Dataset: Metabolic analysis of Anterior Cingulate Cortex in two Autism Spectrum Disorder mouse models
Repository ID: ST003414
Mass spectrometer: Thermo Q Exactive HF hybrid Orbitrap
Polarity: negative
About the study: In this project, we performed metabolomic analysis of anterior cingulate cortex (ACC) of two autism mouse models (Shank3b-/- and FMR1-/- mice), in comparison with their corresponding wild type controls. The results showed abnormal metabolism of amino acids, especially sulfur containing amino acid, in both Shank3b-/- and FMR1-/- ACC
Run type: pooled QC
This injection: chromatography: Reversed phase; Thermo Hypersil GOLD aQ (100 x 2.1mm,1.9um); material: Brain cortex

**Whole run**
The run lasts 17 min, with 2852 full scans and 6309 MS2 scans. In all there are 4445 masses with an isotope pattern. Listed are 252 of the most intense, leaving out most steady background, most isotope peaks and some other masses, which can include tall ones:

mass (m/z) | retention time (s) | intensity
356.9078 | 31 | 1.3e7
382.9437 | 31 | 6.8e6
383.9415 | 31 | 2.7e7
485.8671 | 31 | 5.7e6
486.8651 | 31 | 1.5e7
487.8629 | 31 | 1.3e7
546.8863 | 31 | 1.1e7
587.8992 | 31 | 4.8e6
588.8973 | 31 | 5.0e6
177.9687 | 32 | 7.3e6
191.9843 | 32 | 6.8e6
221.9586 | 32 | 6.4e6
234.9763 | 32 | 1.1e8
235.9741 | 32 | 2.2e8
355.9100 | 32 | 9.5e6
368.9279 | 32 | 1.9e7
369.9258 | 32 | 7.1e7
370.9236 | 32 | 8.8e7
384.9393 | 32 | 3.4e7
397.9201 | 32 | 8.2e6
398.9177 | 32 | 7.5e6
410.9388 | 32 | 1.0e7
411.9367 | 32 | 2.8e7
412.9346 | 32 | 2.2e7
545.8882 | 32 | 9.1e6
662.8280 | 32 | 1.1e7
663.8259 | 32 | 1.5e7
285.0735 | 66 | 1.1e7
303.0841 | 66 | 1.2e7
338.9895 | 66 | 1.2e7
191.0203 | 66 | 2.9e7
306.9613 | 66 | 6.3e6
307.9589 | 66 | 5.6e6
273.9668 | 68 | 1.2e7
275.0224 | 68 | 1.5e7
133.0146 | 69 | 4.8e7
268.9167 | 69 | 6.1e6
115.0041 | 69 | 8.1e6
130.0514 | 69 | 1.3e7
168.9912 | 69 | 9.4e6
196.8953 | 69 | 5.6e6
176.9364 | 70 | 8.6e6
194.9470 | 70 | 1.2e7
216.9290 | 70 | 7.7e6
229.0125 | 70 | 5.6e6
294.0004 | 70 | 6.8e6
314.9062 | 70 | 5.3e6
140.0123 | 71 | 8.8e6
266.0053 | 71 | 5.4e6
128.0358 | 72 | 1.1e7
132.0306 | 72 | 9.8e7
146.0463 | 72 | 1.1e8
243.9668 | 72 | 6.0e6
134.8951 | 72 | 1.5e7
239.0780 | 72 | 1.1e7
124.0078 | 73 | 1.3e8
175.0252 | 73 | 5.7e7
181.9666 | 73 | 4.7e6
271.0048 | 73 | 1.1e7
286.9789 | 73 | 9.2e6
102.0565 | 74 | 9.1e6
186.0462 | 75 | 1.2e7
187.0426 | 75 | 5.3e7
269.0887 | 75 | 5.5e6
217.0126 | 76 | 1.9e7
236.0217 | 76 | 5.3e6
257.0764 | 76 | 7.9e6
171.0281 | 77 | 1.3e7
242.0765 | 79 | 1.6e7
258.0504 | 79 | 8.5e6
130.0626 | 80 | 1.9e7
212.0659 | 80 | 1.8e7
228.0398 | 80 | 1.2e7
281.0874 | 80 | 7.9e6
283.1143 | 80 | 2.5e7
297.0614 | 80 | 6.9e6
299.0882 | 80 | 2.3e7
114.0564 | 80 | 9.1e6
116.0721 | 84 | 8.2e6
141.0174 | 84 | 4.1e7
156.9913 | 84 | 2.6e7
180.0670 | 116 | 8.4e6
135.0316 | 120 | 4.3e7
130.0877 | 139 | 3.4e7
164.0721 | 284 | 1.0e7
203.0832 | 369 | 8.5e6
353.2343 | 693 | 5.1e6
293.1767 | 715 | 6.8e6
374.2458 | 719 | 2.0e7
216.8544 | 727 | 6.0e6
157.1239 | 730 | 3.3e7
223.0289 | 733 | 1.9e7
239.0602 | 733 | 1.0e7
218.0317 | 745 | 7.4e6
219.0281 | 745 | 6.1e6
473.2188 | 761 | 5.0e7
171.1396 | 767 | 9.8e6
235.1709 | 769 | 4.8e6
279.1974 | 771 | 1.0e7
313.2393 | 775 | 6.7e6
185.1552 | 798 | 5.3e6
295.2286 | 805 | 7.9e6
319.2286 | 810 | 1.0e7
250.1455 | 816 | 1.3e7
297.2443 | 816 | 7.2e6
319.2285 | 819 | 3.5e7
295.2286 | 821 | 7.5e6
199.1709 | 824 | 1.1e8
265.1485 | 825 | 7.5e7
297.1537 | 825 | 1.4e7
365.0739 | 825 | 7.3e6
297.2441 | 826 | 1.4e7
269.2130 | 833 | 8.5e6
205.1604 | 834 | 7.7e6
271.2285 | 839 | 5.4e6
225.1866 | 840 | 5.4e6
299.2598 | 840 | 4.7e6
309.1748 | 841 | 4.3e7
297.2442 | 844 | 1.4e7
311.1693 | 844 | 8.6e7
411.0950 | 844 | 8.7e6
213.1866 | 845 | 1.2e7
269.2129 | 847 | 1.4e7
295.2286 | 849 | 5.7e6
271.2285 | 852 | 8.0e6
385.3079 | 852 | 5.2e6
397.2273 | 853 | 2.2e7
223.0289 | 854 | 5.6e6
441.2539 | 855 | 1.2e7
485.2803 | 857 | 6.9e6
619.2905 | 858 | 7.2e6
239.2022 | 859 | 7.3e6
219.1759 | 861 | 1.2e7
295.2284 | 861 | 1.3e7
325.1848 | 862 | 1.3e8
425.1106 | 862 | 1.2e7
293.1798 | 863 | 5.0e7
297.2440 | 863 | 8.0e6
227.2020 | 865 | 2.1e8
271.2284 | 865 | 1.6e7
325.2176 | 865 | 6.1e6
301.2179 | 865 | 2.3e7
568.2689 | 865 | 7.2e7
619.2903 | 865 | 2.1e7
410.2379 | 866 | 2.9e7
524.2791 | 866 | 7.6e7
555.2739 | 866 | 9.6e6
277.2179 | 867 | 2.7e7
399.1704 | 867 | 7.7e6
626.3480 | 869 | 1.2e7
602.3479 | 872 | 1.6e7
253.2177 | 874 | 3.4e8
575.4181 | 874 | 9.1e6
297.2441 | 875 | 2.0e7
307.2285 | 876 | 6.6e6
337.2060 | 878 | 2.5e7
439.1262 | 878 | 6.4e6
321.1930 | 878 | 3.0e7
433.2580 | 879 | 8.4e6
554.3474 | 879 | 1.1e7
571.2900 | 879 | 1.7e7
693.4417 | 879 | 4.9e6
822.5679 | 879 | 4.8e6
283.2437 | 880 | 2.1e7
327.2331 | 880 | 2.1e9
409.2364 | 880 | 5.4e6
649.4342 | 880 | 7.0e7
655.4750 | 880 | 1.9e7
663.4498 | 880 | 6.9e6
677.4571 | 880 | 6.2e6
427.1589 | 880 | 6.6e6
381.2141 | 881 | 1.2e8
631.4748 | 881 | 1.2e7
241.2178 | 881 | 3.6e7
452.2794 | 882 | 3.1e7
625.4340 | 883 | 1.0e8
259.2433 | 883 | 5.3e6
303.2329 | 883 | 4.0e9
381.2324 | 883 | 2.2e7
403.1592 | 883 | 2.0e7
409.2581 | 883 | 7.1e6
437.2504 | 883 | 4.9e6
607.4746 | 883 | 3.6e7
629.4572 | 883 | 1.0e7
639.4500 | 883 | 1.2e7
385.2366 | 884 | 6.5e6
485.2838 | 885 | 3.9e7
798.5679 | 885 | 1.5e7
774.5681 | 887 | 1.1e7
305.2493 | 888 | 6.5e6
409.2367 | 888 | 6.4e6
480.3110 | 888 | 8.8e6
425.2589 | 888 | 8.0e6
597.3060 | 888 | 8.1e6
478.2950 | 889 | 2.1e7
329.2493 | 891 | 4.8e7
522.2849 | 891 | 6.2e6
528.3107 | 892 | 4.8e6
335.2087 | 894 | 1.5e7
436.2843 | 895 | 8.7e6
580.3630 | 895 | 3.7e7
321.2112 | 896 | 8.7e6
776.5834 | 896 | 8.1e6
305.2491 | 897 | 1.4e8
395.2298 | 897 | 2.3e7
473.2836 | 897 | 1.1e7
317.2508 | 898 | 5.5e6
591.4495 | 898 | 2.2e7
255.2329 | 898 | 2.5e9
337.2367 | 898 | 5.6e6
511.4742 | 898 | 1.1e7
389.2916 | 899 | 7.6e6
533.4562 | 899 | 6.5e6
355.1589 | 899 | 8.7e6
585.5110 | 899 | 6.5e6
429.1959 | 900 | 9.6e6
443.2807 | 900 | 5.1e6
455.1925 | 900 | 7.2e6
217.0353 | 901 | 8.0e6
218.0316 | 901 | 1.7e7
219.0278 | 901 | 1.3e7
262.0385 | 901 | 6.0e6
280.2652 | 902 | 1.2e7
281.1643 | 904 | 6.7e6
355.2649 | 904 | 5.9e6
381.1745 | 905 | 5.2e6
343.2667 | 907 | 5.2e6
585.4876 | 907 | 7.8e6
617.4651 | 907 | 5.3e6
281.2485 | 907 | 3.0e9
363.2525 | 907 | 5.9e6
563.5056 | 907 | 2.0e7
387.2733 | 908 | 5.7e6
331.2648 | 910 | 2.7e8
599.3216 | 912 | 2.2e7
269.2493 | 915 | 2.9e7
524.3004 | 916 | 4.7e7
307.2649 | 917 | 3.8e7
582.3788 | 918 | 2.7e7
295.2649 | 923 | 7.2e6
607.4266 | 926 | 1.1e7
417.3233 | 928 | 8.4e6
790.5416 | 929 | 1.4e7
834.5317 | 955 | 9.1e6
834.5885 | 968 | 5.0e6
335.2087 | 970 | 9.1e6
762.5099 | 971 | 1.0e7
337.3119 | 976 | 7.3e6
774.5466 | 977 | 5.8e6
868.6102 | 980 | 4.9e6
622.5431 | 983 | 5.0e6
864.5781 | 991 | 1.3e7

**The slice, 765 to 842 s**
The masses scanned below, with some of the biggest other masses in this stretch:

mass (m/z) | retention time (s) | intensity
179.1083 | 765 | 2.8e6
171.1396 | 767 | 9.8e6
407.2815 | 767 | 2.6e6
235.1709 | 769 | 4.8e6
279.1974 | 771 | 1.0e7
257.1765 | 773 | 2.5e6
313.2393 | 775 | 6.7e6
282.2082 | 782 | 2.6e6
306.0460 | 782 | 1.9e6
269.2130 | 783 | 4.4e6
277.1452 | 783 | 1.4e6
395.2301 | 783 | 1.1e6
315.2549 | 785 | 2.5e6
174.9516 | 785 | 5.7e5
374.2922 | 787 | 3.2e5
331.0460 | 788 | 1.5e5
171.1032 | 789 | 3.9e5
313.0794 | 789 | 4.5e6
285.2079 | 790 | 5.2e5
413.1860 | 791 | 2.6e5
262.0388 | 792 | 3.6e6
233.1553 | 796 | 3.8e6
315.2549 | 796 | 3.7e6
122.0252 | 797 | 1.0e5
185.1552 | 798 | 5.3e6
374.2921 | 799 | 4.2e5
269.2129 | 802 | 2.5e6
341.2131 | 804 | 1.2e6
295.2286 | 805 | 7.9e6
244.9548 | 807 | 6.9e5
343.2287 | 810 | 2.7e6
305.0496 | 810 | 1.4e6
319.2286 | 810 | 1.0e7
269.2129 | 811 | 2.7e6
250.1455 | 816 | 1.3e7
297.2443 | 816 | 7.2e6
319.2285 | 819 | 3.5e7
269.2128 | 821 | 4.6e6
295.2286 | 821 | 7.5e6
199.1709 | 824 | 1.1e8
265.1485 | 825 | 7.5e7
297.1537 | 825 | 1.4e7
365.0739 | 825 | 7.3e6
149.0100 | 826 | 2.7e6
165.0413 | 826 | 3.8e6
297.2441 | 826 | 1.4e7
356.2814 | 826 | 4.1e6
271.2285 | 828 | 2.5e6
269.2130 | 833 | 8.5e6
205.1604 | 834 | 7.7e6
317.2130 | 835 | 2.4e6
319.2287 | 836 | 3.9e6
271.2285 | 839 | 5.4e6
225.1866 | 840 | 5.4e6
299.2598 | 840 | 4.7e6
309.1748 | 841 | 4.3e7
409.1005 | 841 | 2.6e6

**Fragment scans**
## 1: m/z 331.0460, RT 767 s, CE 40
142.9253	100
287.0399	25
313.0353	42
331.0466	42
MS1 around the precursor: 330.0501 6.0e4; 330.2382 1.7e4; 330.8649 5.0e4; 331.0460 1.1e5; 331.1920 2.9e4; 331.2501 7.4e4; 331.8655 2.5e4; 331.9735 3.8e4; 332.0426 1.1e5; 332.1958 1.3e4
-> Reads as inorganic or metal-containing ion. A better scan would help confirm this. Estimated probability 0.78. The spectrum may be mixed.

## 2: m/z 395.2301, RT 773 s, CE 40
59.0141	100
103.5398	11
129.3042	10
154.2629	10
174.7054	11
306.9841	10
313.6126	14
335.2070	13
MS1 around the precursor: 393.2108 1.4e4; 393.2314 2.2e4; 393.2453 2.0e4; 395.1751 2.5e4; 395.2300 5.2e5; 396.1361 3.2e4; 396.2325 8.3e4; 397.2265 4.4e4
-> Best ion formula, uncertain: C18H35O9-. Estimated probability 0.74.
Annotated peaks: 59.0141 = C2H3O2-

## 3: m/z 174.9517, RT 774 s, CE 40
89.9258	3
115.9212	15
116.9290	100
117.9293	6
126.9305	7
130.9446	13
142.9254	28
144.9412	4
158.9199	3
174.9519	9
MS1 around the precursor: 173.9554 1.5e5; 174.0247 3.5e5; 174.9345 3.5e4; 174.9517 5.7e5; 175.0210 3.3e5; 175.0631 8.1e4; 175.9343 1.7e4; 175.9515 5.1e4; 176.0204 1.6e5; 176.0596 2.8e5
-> Reads as inorganic or metal-containing ion. Estimated probability 0.80.

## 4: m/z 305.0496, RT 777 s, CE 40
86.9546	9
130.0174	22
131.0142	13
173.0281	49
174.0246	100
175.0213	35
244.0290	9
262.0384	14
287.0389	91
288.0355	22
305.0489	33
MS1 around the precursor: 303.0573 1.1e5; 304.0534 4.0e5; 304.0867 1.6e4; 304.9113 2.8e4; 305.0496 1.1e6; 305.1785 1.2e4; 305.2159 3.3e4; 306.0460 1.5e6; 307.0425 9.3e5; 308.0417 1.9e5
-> Mass differences fit H2O to 287.0389. Ranked ion formulas (unconfirmed): C18H10ClN2O-, score 0.70. Top candidate: [M-H]- of C18H11ClN2O. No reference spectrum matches.

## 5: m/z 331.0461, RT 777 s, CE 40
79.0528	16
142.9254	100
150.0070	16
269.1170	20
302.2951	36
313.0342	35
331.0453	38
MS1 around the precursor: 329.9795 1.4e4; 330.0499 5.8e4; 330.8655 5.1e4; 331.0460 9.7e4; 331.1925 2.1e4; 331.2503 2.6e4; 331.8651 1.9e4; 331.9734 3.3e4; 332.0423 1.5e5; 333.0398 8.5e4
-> Reads as inorganic or metal-containing ion. A better scan would help confirm this. Estimated probability 0.78. The spectrum may be mixed.

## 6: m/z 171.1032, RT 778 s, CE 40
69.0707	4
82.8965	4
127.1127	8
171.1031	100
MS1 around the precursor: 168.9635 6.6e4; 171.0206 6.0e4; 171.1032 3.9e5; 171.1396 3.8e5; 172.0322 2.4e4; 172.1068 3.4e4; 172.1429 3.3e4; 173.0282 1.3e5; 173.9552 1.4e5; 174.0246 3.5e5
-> The ion is C9H15O3-. Estimated probability 0.97.
Annotated peaks: 69.0707 = C5H9-; 127.1127 = C8H15O- loss of CO2; 171.1031 = precursor

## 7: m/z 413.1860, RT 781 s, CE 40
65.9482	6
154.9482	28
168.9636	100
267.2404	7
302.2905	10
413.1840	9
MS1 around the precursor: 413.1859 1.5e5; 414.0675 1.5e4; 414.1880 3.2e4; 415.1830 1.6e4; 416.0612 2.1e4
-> Ranked ion formulas (unconfirmed): C17H33O9S-, score 0.10. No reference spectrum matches.

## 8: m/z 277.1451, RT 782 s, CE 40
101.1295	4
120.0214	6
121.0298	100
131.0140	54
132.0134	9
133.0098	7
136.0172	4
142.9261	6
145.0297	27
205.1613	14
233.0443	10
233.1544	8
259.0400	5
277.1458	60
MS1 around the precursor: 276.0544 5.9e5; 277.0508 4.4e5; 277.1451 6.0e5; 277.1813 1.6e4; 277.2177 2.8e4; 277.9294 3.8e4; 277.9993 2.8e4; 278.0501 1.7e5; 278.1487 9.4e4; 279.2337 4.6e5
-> Ion C16H21O4-, likely [M-H]- of C16H22O4; structure open. Estimated probability 0.99. Class: Benzene and substituted derivatives.
Annotated peaks: 121.0298 = C7H5O2-; 145.0297 = C9H5O2-; 205.1613 = C14H21O- loss of C2O3; 277.1458 = precursor
Chance of each structure for C16H22O4 [M-H]-: Mono(2-ethylhexyl) terephthalate, CCCCC(CC)COC(=O)c1ccc(C(=O)O)cc1: 0.29; 3-(2-ethylhexoxycarbonyl)benzoic acid, CCCCC(CC)COC(=O)c1cccc(C(=O)O)c1: 0.05; 4-octoxycarbonylbenzoic acid, CCCCCCCCOC(=O)c1ccc(C(=O)O)cc1: 0.04; other: 0.62

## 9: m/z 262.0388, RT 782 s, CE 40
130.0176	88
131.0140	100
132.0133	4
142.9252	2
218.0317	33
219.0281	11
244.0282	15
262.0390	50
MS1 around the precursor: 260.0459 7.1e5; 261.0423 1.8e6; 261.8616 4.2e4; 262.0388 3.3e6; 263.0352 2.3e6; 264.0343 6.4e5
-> Reads as metal adduct ion. Estimated probability 0.60.

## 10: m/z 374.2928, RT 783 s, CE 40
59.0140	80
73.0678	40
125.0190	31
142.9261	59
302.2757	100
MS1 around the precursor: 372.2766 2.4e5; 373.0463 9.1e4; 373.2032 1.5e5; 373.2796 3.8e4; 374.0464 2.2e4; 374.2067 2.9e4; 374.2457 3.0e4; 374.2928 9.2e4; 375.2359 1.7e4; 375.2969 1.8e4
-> The ion is C20H40NO5-. A better scan would help confirm this. Much of the strong signal is not assigned to this ion.

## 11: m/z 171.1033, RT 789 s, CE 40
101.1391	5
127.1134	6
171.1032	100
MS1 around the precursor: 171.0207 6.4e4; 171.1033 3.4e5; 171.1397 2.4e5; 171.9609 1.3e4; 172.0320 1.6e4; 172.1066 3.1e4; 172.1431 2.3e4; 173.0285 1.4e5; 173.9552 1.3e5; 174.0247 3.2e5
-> The ion is C9H15O3-. Estimated probability 0.97.
Annotated peaks: 127.1134 = C8H15O- loss of CO2; 171.1032 = precursor

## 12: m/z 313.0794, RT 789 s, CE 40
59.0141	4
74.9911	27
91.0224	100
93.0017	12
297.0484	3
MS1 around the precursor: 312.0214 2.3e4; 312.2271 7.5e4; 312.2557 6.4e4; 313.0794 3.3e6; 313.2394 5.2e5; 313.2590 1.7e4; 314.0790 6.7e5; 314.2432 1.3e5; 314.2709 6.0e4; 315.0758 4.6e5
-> Best formula C11H22O6S2 as [M-H]-; not identified further.
Annotated peaks: 59.0141 = C2H3O2-; 74.9911 = C2H3OS-; 91.0224 = C3H7OS-; 93.0017 = C2H5O2S-

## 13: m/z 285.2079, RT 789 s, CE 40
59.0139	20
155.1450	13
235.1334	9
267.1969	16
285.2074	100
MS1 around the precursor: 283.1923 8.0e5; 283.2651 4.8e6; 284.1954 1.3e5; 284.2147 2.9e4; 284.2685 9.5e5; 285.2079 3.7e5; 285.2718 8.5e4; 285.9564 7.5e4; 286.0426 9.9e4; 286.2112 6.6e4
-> The ion is C16H29O4-. Estimated probability 0.99.
Annotated peaks: 59.0139 = C2H3O2-; 155.1450 = C10H19O-; 267.1969 = C16H27O3- loss of H2O; 285.2074 = precursor

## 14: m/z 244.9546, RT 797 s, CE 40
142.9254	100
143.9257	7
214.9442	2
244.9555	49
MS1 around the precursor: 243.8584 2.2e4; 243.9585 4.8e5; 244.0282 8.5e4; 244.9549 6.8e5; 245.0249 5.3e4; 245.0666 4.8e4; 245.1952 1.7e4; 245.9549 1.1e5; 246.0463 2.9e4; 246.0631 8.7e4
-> Formula C5H6BrF3N2O ([M-H]-), rings plus double bonds: 2. No structure assigned.
Annotated peaks: 142.9254 = C3BrN2-; 244.9555 = precursor

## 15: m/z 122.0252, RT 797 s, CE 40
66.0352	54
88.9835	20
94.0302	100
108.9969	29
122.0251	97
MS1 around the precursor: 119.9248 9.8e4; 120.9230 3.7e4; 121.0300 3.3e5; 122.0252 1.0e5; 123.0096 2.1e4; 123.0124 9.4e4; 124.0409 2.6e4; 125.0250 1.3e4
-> Ion C6H4NO2-, likely [M-H]- of C6H5NO2; structure open. Estimated probability 0.90.
Annotated peaks: 66.0352 = C4H4N- loss of C2O2; 94.0302 = C5H4NO- loss of CO; 122.0251 = precursor

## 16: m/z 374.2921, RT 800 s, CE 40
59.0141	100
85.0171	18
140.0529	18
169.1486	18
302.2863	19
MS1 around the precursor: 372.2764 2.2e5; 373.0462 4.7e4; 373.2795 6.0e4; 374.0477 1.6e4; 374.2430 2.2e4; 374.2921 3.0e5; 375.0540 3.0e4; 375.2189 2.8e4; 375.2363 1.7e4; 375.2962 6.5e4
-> The ion is C20H40NO5-. Estimated probability 0.94.
Annotated peaks: 59.0141 = C2H3O2-

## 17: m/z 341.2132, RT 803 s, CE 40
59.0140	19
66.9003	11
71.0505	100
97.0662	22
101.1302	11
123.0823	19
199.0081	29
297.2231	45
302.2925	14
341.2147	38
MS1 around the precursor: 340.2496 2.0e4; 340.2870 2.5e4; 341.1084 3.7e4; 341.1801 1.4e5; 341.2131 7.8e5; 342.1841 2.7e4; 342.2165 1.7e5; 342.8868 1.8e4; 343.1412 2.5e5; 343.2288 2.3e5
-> Ion C22H29O3-, likely [M-H]- of C22H30O3; structure open. Estimated probability 0.94.
Annotated peaks: 59.0140 = C2H3O2-; 71.0505 = C4H7O-; 97.0662 = C6H9O-; 123.0823 = C8H11O-; 297.2231 = C21H29O- loss of CO2; 341.2147 = precursor

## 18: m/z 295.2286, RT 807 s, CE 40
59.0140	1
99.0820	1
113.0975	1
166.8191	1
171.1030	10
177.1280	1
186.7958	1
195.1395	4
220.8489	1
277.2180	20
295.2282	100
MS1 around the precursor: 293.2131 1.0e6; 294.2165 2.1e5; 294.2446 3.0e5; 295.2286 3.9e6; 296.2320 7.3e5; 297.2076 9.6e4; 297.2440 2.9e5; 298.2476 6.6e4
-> The ion is C18H31O3-. Estimated probability 1.00. Class: Fatty Acyls.
Annotated peaks: 59.0140 = C2H3O2-; 99.0820 = C6H11O-; 113.0975 = C7H13O-; 171.1030 = C9H15O3-; 195.1395 = C12H19O2-; 277.2180 = C18H29O2- loss of H2O; 295.2282 = precursor

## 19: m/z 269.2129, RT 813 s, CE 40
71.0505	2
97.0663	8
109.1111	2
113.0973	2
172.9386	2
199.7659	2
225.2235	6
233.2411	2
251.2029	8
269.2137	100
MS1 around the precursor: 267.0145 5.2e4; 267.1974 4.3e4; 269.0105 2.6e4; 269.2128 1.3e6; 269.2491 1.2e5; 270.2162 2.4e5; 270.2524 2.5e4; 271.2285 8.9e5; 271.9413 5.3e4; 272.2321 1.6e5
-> The ion is C16H29O3-. Estimated probability 1.00. Class: Fatty Acyls.
Annotated peaks: 71.0505 = C4H7O-; 97.0663 = C6H9O-; 113.0973 = C7H13O-; 225.2235 = C15H29O- loss of CO2; 251.2029 = C16H27O2- loss of H2O; 269.2137 = precursor

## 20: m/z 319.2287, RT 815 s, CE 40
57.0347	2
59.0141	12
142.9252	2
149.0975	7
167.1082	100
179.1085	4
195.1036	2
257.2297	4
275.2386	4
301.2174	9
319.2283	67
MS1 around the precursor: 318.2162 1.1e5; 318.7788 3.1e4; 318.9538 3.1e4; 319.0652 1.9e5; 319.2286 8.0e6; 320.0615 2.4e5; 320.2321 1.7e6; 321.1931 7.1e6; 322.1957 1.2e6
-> Ion C20H31O3-, likely [M-H]- of C20H32O3; structure open. Estimated probability 0.94.
Annotated peaks: 59.0141 = C2H3O2-; 149.0975 = C10H13O-; 167.1082 = C10H15O2-; 275.2386 = C19H31O- loss of CO2; 301.2174 = C20H29O2- loss of H2O; 319.2283 = precursor

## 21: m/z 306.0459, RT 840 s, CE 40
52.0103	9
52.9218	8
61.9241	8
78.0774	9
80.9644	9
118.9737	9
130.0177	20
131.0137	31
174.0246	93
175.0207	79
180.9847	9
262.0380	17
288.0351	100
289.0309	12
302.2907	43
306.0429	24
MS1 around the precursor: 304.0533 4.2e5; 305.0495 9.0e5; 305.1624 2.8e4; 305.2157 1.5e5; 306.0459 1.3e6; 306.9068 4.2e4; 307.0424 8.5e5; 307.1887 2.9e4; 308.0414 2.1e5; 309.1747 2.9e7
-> Mass differences fit H2O to 288.0351. Ranked ion formulas (unconfirmed): C13H10FN3O3P-, score 0.09. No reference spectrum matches.

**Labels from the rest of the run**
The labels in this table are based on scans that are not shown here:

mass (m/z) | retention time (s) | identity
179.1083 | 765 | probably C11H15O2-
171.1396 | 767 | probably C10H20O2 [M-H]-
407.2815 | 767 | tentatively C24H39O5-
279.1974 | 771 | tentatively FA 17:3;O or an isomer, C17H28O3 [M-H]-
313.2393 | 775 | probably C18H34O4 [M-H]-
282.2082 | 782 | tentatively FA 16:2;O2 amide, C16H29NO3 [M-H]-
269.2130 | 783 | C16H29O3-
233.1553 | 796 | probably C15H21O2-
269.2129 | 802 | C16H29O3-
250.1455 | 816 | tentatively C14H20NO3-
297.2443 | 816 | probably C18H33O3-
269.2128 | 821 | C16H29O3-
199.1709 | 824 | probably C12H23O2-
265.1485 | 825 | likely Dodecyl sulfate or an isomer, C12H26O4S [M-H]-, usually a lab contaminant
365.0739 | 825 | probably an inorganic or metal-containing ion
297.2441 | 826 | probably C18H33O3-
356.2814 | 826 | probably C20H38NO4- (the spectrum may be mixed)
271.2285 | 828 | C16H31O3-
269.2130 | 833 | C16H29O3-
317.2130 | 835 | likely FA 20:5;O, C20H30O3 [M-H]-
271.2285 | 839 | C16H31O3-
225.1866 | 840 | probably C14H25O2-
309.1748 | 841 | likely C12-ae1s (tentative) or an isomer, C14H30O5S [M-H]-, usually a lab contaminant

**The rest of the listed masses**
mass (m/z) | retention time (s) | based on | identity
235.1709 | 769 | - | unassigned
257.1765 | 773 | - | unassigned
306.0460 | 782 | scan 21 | unassigned
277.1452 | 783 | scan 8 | probably C16H22O4 [M-H]-
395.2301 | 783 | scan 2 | tentatively C18H35O9-
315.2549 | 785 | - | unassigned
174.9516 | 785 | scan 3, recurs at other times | probably an inorganic or metal-containing ion (perhaps background, or a peak's tail)
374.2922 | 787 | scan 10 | probably C20H40NO5- (the spectrum may be mixed)
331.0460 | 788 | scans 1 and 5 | probably an inorganic or metal-containing ion
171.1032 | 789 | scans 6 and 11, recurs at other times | C9H15O3- (perhaps background, or a peak's tail)
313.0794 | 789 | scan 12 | probably C11H22O6S2 [M-H]-
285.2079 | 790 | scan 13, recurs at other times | C16H29O4- (perhaps background, or a peak's tail)
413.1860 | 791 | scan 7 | unassigned
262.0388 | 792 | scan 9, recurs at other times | probably a metal adduct ion (perhaps background, or a peak's tail)
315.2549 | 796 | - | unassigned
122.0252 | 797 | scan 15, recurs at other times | probably C6H5NO2 [M-H]- (perhaps background, or a peak's tail)
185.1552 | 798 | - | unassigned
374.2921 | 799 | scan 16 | C20H40NO5-
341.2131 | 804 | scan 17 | probably C22H30O3 [M-H]-
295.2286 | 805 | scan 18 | C18H31O3-
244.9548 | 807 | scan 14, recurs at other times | probably C5H6BrF3N2O [M-H]- (perhaps background, or a peak's tail)
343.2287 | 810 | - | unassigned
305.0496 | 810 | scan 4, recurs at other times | unassigned (perhaps background, or a peak's tail)
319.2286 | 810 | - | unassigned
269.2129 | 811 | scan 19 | C16H29O3-
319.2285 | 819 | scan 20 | probably C20H32O3 [M-H]-
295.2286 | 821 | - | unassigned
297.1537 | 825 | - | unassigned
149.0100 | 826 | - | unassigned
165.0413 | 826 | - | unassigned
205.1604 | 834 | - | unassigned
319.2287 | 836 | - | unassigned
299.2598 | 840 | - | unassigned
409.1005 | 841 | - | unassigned